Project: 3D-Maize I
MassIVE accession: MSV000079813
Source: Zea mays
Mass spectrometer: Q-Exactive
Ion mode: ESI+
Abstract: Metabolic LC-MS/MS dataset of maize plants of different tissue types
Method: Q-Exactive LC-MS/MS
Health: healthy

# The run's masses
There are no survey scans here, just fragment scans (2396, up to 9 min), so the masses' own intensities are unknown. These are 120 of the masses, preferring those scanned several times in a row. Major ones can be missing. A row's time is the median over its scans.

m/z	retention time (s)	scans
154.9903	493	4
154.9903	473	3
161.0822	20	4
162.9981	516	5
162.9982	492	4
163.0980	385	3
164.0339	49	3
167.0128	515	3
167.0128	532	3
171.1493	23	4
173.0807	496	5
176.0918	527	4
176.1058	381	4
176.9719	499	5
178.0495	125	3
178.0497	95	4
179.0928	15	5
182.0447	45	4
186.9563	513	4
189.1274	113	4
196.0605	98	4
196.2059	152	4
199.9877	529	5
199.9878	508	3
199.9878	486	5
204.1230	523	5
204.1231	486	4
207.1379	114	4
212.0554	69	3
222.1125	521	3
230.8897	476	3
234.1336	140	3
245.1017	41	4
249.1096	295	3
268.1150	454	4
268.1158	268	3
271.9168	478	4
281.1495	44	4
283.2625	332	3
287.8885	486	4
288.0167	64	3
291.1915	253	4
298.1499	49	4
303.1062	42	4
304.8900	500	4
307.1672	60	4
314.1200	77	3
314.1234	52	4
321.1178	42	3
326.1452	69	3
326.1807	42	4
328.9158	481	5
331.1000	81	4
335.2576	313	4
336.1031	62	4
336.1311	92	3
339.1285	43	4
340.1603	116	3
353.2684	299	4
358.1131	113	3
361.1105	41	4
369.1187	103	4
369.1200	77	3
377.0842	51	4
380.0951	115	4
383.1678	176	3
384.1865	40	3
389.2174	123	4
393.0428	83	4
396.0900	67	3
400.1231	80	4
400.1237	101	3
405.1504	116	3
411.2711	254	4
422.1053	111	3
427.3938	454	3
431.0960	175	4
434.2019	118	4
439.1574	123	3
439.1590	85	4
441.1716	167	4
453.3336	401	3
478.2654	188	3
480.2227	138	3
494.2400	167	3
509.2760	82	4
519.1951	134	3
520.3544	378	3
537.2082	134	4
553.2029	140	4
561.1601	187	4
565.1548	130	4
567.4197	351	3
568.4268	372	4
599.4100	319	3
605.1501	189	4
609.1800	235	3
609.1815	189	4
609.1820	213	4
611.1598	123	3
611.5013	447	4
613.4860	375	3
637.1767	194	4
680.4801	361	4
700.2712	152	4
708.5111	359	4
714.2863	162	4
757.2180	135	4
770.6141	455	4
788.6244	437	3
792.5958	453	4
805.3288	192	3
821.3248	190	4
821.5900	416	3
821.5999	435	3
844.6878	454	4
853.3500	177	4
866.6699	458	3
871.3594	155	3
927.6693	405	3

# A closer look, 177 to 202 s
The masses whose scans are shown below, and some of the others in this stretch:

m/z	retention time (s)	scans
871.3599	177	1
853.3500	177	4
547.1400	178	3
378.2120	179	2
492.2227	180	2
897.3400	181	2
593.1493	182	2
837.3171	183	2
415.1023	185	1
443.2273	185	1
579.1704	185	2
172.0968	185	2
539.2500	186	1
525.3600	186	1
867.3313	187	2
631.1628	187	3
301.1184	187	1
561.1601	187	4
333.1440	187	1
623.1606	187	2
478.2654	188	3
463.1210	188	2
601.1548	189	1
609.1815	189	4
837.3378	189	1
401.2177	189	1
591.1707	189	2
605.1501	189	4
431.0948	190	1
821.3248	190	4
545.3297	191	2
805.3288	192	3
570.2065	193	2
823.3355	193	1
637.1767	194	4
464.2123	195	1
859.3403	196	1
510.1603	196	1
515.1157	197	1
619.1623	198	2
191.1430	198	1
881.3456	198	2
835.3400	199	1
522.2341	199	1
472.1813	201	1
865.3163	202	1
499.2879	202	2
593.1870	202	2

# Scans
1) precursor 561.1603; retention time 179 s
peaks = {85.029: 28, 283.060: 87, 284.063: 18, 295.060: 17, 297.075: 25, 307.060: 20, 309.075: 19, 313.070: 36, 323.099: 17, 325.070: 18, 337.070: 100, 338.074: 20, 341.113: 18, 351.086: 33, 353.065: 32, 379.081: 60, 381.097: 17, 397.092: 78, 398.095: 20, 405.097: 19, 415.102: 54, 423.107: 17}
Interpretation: [M+H]+ of C27H28O13; probably cassiaoccidentalin A, CC1OC(c2c(O)cc3oc(-c4ccc(O)cc4)cc(=O)c3c2O)C(OC2OC(C)C(O)C(O)C2O)C(=O)C1O or a near isomer. Estimated probability 0.90. Class: Flavonoids.
Peak assignments: 85.029 C4H5O2+; 283.060 C16H11O5+; 295.060 C17H11O5+; 297.075 C17H13O5+; 307.060 C18H11O5+; 313.070 C17H13O6+; 323.099 C12H19O10+; 325.070 C18H13O6+; 337.070 C19H13O6+; 351.086 C20H15O6+; 353.065 C19H13O7+; 379.081 C21H15O7+; 381.097 C21H17O7+; 397.092 C21H17O8+; 415.102 C21H19O9+; 423.107 C23H19O8+
Possible structures for C27H28O13 [M+H]+ (probability): cassiaoccidentalin A, CC1OC(c2c(O)cc3oc(-c4ccc(O)cc4)cc(=O)c3c2O)C(OC2OC(C)C(O)C(O)C2O)C(=O)C1O: 16%; CC1OC(c2c(O)cc(O)c3c(=O)cc(-c4ccc(O)cc4)oc23)C(OC2OC(C)C(O)C(O)C2O)C(=O)C1O: 4%; other: 80%

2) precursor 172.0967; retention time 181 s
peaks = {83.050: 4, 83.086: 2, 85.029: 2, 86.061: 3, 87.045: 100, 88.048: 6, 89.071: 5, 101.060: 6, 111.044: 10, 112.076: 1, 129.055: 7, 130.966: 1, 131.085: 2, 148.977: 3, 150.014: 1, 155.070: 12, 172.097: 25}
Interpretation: Ion formula C8H14NO3+; adduct and structure open. Estimated probability 0.99.
Peak assignments: 83.050 C5H7O+; 87.045 C4H7O2+; 101.060 C5H9O2+; 111.044 C6H7O2+; 129.055 C6H9O3+; 155.070 C8H11O3+; 172.097 C8H14NO3+ precursor

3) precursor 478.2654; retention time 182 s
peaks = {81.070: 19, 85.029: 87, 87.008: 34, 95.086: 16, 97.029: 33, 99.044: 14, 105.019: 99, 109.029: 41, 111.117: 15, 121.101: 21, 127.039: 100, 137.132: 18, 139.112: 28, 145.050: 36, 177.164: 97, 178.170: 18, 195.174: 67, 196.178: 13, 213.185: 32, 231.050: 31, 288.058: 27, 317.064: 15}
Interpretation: Ion C22H40NO10+, likely [M+NH4]+ of C22H36O10; structure open. Estimated probability 0.96.
Peak assignments: 81.070 C6H9+; 85.029 C4H5O2+; 87.008 C3H3O3+; 95.086 C7H11+; 97.029 C5H5O2+; 99.044 C5H7O2+; 105.019 C3H5O4+; 109.029 C6H5O2+; 111.117 C8H15+; 121.101 C9H13+; 127.039 C6H7O3+; 137.132 C10H17+; 139.112 C9H15O+; 145.050 C6H9O4+; 177.164 C13H21+; 195.174 C13H23O+; 213.185 C13H25O2+; 231.050 C9H11O7+

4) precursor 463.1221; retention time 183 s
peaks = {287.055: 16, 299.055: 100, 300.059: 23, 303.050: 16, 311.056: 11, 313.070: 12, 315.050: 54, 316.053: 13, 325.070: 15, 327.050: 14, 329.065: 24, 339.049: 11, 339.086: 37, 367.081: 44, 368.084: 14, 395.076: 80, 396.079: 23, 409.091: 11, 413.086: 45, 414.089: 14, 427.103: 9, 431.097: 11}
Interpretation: Ion formula C22H23O11+; adduct and structure open. Estimated probability 0.99.
Peak assignments: 287.055 C15H11O6+; 299.055 C16H11O6+; 303.050 C15H11O7+; 311.056 C17H11O6+; 313.070 C17H13O6+; 315.050 C16H11O7+; 325.070 C18H13O6+; 327.050 C17H11O7+; 329.065 C17H13O7+; 339.086 C19H15O6+; 367.081 C20H15O7+; 395.076 C21H15O8+; 409.091 C22H17O8+; 413.086 C21H17O9+; 427.103 C22H19O9+; 431.097 C21H19O10+

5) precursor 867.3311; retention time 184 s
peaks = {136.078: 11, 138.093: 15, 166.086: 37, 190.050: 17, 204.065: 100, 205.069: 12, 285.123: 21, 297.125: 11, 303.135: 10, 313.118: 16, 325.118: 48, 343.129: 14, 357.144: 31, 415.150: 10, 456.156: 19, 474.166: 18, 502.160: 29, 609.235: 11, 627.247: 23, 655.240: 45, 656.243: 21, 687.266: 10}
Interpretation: Ion formula probably C42H51N4O16+. Estimated probability 0.59.
Peak assignments: 166.086 C9H12NO2+; 190.050 C10H8NO3+; 204.065 C11H10NO3+; 285.123 C16H17N2O3+; 297.125 C17H17N2O3+; 303.135 C16H19N2O4+; 313.118 C17H17N2O4+; 325.118 C18H17N2O4+; 343.129 C18H19N2O5+; 357.144 C19H21N2O5+; 474.166 C26H24N3O6+

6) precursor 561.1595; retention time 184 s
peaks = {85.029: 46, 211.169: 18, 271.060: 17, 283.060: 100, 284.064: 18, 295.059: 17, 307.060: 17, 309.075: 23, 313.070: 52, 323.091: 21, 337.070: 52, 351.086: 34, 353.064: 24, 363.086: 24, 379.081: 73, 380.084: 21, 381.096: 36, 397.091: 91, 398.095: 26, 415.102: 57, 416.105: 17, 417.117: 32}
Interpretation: [M+H]+ of C27H28O13: cassiaoccidentalin A, CC1OC(c2c(O)cc3oc(-c4ccc(O)cc4)cc(=O)c3c2O)C(OC2OC(C)C(O)C(O)C2O)C(=O)C1O, or an isomer much like it. Estimated probability 0.91. Class: Flavonoids.
Peak assignments: 85.029 C4H5O2+; 271.060 C15H11O5+; 283.060 C16H11O5+; 295.059 C17H11O5+; 307.060 C18H11O5+; 309.075 C18H13O5+; 313.070 C17H13O6+; 323.091 C19H15O5+; 337.070 C19H13O6+; 351.086 C20H15O6+; 363.086 C21H15O6+; 379.081 C21H15O7+; 381.096 C21H17O7+; 397.091 C21H17O8+; 415.102 C21H19O9+; 417.117 C21H21O9+
Possible structures for C27H28O13 [M+H]+ (probability): cassiaoccidentalin A, CC1OC(c2c(O)cc3oc(-c4ccc(O)cc4)cc(=O)c3c2O)C(OC2OC(C)C(O)C(O)C2O)C(=O)C1O: 17%; CC1OC(c2c(O)cc(O)c3c(=O)cc(-c4ccc(O)cc4)oc23)C(OC2OC(C)C(O)C(O)C2O)C(=O)C1O: 4%; other: 79%

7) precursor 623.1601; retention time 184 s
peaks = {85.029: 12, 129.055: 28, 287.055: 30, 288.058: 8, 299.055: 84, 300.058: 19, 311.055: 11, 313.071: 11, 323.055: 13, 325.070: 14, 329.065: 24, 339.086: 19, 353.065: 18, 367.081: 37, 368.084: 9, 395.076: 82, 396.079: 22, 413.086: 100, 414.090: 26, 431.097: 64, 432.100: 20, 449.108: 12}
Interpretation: Ion C28H31O16+, likely [M+H]+ of C28H30O16; structure open. Estimated probability 0.96.
Peak assignments: 85.029 C4H5O2+; 129.055 C6H9O3+; 287.055 C15H11O6+; 299.055 C16H11O6+; 311.055 C17H11O6+; 313.071 C17H13O6+; 323.055 C18H11O6+; 325.070 C18H13O6+; 329.065 C17H13O7+; 339.086 C19H15O6+; 353.065 C19H13O7+; 367.081 C20H15O7+; 395.076 C21H15O8+; 413.086 C21H17O9+; 431.097 C21H19O10+; 449.108 C21H21O11+

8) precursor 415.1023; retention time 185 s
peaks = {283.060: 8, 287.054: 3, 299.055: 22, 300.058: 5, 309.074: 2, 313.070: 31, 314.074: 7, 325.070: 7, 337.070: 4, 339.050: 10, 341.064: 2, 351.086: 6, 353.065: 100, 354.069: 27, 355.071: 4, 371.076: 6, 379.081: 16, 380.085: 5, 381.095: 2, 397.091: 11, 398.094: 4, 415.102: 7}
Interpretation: Ion formula C21H19O9+; adduct and structure open. Estimated probability 1.00. Class: Flavonoids. Possibly formed in the source.
Peak assignments: 283.060 C16H11O5+; 299.055 C16H11O6+; 313.070 C17H13O6+; 325.070 C18H13O6+; 339.050 C18H11O7+; 351.086 C20H15O6+; 353.065 C19H13O7+; 371.076 C19H15O8+; 379.081 C21H15O7+; 397.091 C21H17O8+; 415.102 C21H19O9+ precursor

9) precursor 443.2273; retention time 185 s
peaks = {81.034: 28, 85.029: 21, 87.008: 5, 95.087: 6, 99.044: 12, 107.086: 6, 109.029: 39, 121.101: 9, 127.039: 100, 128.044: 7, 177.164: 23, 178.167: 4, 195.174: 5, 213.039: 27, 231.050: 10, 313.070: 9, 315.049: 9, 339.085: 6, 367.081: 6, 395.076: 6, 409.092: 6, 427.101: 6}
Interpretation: Appears at about the same time as scan 3, and the two masses fit one molecule, C22H36O10, as [M+NH4]+ there and [M+H-H2O]+ here. That would make the ion C22H35O9+.
Peak assignments: 81.034 C5H5O+; 85.029 C4H5O2+; 87.008 C3H3O3+; 99.044 C5H7O2+; 107.086 C8H11+; 109.029 C6H5O2+; 121.101 C9H13+; 127.039 C6H7O3+; 177.164 C13H21+; 195.174 C13H23O+; 213.039 C9H9O6+; 231.050 C9H11O7+

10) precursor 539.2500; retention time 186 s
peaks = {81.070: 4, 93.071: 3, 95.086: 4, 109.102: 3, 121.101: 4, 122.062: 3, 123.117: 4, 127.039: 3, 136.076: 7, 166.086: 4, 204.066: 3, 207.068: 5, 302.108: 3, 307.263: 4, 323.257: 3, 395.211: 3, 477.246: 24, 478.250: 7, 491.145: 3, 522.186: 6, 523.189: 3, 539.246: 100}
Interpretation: Fragments with one fitting formula: 123.117 C9H15+, 121.101 C9H13+, 109.102 C8H13+, 95.086 C7H11+, 81.070 C6H9+.

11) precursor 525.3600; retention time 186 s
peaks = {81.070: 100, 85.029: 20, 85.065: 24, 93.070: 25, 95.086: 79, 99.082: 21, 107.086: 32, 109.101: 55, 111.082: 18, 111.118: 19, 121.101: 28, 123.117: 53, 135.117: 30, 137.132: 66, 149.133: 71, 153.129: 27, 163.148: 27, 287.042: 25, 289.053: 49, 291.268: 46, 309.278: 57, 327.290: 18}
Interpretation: Ion formula probably C26H53O10+. Estimated probability 0.56.
Peak assignments: 81.070 C6H9+; 85.029 C4H5O2+; 85.065 C5H9O+; 93.070 C7H9+; 95.086 C7H11+; 107.086 C8H11+; 109.101 C8H13+; 121.101 C9H13+; 123.117 C9H15+; 135.117 C10H15+; 137.132 C10H17+; 149.133 C11H17+; 163.148 C12H19+; 327.290 C20H39O3+

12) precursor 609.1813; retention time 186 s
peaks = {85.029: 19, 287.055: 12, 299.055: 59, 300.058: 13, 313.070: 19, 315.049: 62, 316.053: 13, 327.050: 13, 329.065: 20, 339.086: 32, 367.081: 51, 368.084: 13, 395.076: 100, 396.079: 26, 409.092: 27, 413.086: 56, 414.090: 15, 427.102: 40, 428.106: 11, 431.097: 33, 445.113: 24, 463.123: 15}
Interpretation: [M+H]+ of C28H32O15. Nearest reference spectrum Diosmin, COc1ccc(-c2cc(=O)c3c(O)cc(OC4OC(COC5OC(C)C(O)C(O)C5O)C(O)C(O)C4O)cc3o2)cc1O; the fit is partial, so an isomer is as likely. Compound class: Flavonoids.
Peak assignments: 287.055 C15H11O6+; 339.086 C19H15O6+; 367.081 C20H15O7+; 413.086 C21H17O9+; 431.097 C21H19O10+; 445.113 C22H21O10+; 463.123 C22H23O11+

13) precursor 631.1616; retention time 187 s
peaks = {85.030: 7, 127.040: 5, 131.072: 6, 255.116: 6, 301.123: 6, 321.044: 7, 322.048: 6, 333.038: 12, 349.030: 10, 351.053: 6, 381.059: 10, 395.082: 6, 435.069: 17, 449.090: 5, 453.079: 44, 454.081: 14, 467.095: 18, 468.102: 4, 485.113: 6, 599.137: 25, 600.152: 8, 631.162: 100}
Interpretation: Elutes with scan 12, and together they fit one molecule, C28H32O15, as [M+H]+ there and [M+Na]+ here. That would make the ion C28H32NaO15+.
Peak assignments: 127.040 C6H7O3+; 301.123 C21H17O2+; 321.044 C9H14NaO11+; 322.048 C18H10O6+•; 333.038 C17H10NaO6+; 351.053 C10H16NaO12+; 381.059 C18H14NaO8+; 435.069 C21H16NaO9+; 449.090 C15H22NaO14+; 453.079 C21H18NaO10+; 467.095 C22H20NaO10+; 599.137 C27H28NaO14+; 631.162 C28H32NaO15+ precursor

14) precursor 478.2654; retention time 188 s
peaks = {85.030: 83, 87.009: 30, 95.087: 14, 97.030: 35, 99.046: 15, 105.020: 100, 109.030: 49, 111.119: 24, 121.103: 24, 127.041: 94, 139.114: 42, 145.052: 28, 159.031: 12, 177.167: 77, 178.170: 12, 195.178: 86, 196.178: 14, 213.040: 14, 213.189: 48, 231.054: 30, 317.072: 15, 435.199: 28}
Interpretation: Ion formula probably C22H40NO10+. This scan alone may not settle the call. Some main peaks are unassigned, so the spectrum may be mixed.

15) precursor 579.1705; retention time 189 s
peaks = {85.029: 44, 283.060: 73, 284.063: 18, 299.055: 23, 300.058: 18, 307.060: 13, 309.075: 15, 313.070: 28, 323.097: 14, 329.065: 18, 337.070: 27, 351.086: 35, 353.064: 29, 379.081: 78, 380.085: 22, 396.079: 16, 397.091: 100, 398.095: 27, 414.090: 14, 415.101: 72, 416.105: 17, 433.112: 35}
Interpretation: Tentatively isovitexin 2''-O-rhamnoside, CC1OC(OC2C(c3c(O)cc4oc(-c5ccc(O)cc5)cc(=O)c4c3O)OC(CO)C(O)C2O)C(O)C(O)C1O or a related isomer (C27H30O14, [M+H]+). Estimated probability 0.69.
Peak assignments: 85.029 C4H5O2+; 283.060 C16H11O5+; 299.055 C16H11O6+; 307.060 C18H11O5+; 309.075 C18H13O5+; 313.070 C17H13O6+; 323.097 C12H19O10+; 329.065 C17H13O7+; 337.070 C19H13O6+; 351.086 C20H15O6+; 397.091 C21H17O8+; 415.101 C21H19O9+; 433.112 C21H21O10+

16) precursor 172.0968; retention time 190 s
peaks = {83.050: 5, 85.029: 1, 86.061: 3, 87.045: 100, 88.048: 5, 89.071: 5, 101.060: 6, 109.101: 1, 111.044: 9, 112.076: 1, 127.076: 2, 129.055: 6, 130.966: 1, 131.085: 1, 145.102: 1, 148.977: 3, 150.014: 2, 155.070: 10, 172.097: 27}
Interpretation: Ion formula C8H14NO3+; adduct and structure open. Estimated probability 0.99.
Peak assignments: 83.050 C5H7O+; 87.045 C4H7O2+; 101.060 C5H9O2+; 111.044 C6H7O2+; 129.055 C6H9O3+; 155.070 C8H11O3+; 172.097 C8H14NO3+ precursor

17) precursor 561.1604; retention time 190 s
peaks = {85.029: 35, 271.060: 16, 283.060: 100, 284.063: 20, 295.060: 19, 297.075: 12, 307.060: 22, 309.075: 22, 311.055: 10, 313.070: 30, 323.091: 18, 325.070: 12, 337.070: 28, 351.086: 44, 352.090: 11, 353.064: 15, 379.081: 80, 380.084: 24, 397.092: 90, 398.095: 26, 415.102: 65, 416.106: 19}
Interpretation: Comes out with scan 15, and the two masses fit one molecule, C27H30O14, as [M+H]+ there and [M+H-H2O]+ here. Going by this scan only: [M+H]+ of C27H28O13: cassiaoccidentalin A, CC1OC(c2c(O)cc3oc(-c4ccc(O)cc4)cc(=O)c3c2O)C(OC2OC(C)C(O)C(O)C2O)C(=O)C1O, or an isomer much like it. Estimated probability 0.92. Class: Flavonoids.
Peak assignments: 85.029 C4H5O2+; 271.060 C15H11O5+; 283.060 C16H11O5+; 295.060 C17H11O5+; 297.075 C17H13O5+; 307.060 C18H11O5+; 309.075 C18H13O5+; 311.055 C17H11O6+; 313.070 C17H13O6+; 323.091 C19H15O5+; 325.070 C18H13O6+; 337.070 C19H13O6+; 351.086 C20H15O6+; 379.081 C21H15O7+; 397.092 C21H17O8+; 415.102 C21H19O9+
Possible structures for C27H28O13 [M+H]+ (probability): cassiaoccidentalin A, CC1OC(c2c(O)cc3oc(-c4ccc(O)cc4)cc(=O)c3c2O)C(OC2OC(C)C(O)C(O)C2O)C(=O)C1O: 17%; CC1OC(c2c(O)cc(O)c3c(=O)cc(-c4ccc(O)cc4)oc23)C(OC2OC(C)C(O)C(O)C2O)C(=O)C1O: 4%; other: 79%

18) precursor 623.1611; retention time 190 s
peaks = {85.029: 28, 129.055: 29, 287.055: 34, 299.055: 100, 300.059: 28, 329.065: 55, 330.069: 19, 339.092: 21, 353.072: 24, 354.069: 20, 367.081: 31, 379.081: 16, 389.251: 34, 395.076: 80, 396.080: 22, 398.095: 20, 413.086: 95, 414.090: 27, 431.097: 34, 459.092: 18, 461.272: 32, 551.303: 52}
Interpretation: Ion C28H31O16+, likely [M+H]+ of C28H30O16; structure open. Estimated probability 0.93.
Peak assignments: 85.029 C4H5O2+; 129.055 C6H9O3+; 287.055 C15H11O6+; 299.055 C16H11O6+; 329.065 C17H13O7+; 339.092 C12H19O11+; 353.072 C12H17O12+; 367.081 C20H15O7+; 379.081 C21H15O7+; 395.076 C21H15O8+; 413.086 C21H17O9+; 431.097 C21H19O10+; 459.092 C22H19O11+

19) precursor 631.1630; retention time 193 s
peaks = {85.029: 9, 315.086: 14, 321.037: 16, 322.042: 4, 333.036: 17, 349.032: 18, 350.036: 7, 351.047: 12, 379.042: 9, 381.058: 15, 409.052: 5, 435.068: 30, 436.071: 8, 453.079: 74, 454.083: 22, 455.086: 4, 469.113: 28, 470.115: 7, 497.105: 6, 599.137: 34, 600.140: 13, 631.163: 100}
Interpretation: Comes out with scan 12, and together they fit one molecule, C28H32O15, as [M+H]+ there and [M+Na]+ here. That would make the ion C28H32NaO15+.
Peak assignments: 85.029 C4H5O2+; 321.037 C16H10NaO6+; 333.036 C17H10NaO6+; 349.032 C17H10NaO7+; 351.047 C17H12NaO7+; 379.042 C18H12NaO8+; 381.058 C18H14NaO8+; 409.052 C19H14NaO9+; 435.068 C21H16NaO9+; 453.079 C21H18NaO10+; 497.105 C23H22NaO11+; 599.137 C27H28NaO14+; 631.163 C28H32NaO15+ precursor

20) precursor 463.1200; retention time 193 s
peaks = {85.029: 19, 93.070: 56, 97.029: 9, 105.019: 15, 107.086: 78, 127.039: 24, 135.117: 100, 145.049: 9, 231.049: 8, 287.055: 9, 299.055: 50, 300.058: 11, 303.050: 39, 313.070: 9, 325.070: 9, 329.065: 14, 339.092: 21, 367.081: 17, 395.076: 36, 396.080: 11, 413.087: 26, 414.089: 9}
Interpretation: Fragments with one fitting formula: 135.117 C10H15+, 107.086 C8H11+, 105.019 C3H5O4+, 97.029 C5H5O2+, 93.070 C7H9+, 85.029 C4H5O2+. Ranked ion formulas (unconfirmed): C26H23O6S+, score 0.21.

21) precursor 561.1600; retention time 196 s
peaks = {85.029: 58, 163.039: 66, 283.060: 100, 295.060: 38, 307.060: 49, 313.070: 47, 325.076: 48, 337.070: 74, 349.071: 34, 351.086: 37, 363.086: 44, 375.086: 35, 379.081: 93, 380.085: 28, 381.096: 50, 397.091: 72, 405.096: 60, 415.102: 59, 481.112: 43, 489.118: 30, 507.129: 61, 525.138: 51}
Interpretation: Appears at about the same time as scan 15, and together they fit one molecule, C27H30O14, as [M+H]+ there and [M+H-H2O]+ here. From this scan alone: [M+H]+ of C27H28O13; probably cassiaoccidentalin A, CC1OC(c2c(O)cc3oc(-c4ccc(O)cc4)cc(=O)c3c2O)C(OC2OC(C)C(O)C(O)C2O)C(=O)C1O or a near isomer. Estimated probability 0.72. Class: Flavonoids.
Peak assignments: 85.029 C4H5O2+; 163.039 C9H7O3+; 283.060 C16H11O5+; 295.060 C17H11O5+; 307.060 C18H11O5+; 313.070 C17H13O6+; 325.076 C11H17O11+; 337.070 C19H13O6+; 349.071 C20H13O6+; 351.086 C20H15O6+; 363.086 C21H15O6+; 379.081 C21H15O7+; 381.096 C21H17O7+; 397.091 C21H17O8+; 415.102 C21H19O9+; 481.112 C25H21O10+; 489.118 C27H21O9+; 507.129 C27H23O10+; 525.138 C27H25O11+

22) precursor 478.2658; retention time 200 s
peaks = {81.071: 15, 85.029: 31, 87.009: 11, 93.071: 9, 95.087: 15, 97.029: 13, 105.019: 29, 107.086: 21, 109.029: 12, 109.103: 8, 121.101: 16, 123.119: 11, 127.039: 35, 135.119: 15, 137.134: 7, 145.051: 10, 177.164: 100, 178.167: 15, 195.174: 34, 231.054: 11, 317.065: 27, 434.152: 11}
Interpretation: Ion C22H40NO10+, likely [M+NH4]+ of C22H36O10; structure open. Estimated probability 0.96.
Peak assignments: 81.071 C6H9+; 85.029 C4H5O2+; 97.029 C5H5O2+; 105.019 C3H5O4+; 107.086 C8H11+; 109.029 C6H5O2+; 121.101 C9H13+; 127.039 C6H7O3+; 177.164 C13H21+; 195.174 C13H23O+; 231.054 C12H9NO4+•

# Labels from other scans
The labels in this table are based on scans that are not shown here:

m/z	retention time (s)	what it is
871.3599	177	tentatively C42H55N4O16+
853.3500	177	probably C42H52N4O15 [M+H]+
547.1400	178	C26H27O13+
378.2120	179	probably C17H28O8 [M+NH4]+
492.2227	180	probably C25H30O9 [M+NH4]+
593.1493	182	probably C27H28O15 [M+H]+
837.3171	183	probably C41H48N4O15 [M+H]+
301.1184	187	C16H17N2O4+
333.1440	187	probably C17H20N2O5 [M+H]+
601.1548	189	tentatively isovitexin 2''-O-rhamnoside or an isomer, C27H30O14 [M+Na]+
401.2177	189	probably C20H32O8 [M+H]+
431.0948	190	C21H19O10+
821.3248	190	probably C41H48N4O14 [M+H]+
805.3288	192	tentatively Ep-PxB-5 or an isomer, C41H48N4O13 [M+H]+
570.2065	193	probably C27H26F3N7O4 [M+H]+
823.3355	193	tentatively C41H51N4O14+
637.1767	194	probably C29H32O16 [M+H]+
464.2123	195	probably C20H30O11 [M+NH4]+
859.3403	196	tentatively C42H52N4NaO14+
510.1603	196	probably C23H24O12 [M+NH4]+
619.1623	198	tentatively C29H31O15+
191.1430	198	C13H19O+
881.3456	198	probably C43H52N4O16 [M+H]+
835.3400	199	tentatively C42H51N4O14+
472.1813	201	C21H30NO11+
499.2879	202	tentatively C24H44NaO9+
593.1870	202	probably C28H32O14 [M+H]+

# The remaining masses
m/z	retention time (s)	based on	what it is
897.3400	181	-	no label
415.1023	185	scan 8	C21H19O9+
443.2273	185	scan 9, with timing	probably [M+H-H2O]+ of the molecule that gives 478.2654 (C22H36O10)
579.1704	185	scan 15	tentatively isovitexin 2''-O-rhamnoside or an isomer, C27H30O14 [M+H]+
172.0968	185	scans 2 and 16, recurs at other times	C8H14NO3+ (perhaps background, or a peak's tail)
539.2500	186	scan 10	no label
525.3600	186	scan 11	tentatively C26H53O10+
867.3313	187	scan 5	tentatively C42H51N4O16+
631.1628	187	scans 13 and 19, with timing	probably [M+Na]+ of the molecule that gives 609.1815 (tentatively Diosmin or an isomer)
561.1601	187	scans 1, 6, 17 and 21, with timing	likely cassiaoccidentalin A or an isomer, C27H28O13 [M+H]+, though it may just be [M+H-H2O]+ of the molecule that gives 579.1704 (tentatively isovitexin 2''-O-rhamnoside or an isomer)
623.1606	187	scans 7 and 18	probably C28H30O16 [M+H]+
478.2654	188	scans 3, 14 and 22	probably C22H36O10 [M+NH4]+
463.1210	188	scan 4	C22H23O11+
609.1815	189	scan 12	tentatively Diosmin or an isomer, C28H32O15 [M+H]+
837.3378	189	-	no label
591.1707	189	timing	probably [M+H-H2O]+ of the molecule that gives 609.1815 (tentatively Diosmin or an isomer)
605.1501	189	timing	probably [M+H-H2O]+ of the molecule that gives 623.1606 (C28H30O16)
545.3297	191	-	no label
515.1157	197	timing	probably [M+Na]+ of the molecule that gives 510.1603 (C23H24O12)
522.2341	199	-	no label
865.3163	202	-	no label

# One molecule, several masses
- At 187 s, 2 masses probably come from one molecule, C28H30O16: 623.1606 [M+H]+ and 605.1501 [M+H-H2O]+.
- At 188 s, 2 masses probably come from one molecule, C22H36O10: 478.2654 [M+NH4]+ and 443.2273 [M+H-H2O]+.
- At 189 s, 3 masses probably come from one molecule, tentatively Diosmin or an isomer (C28H32O15): 609.1815 [M+H]+, 631.1628 [M+Na]+ and 591.1707 [M+H-H2O]+.
- At 196 s, 2 masses probably come from one molecule, C23H24O12: 510.1603 [M+NH4]+ and 515.1157 [M+Na]+.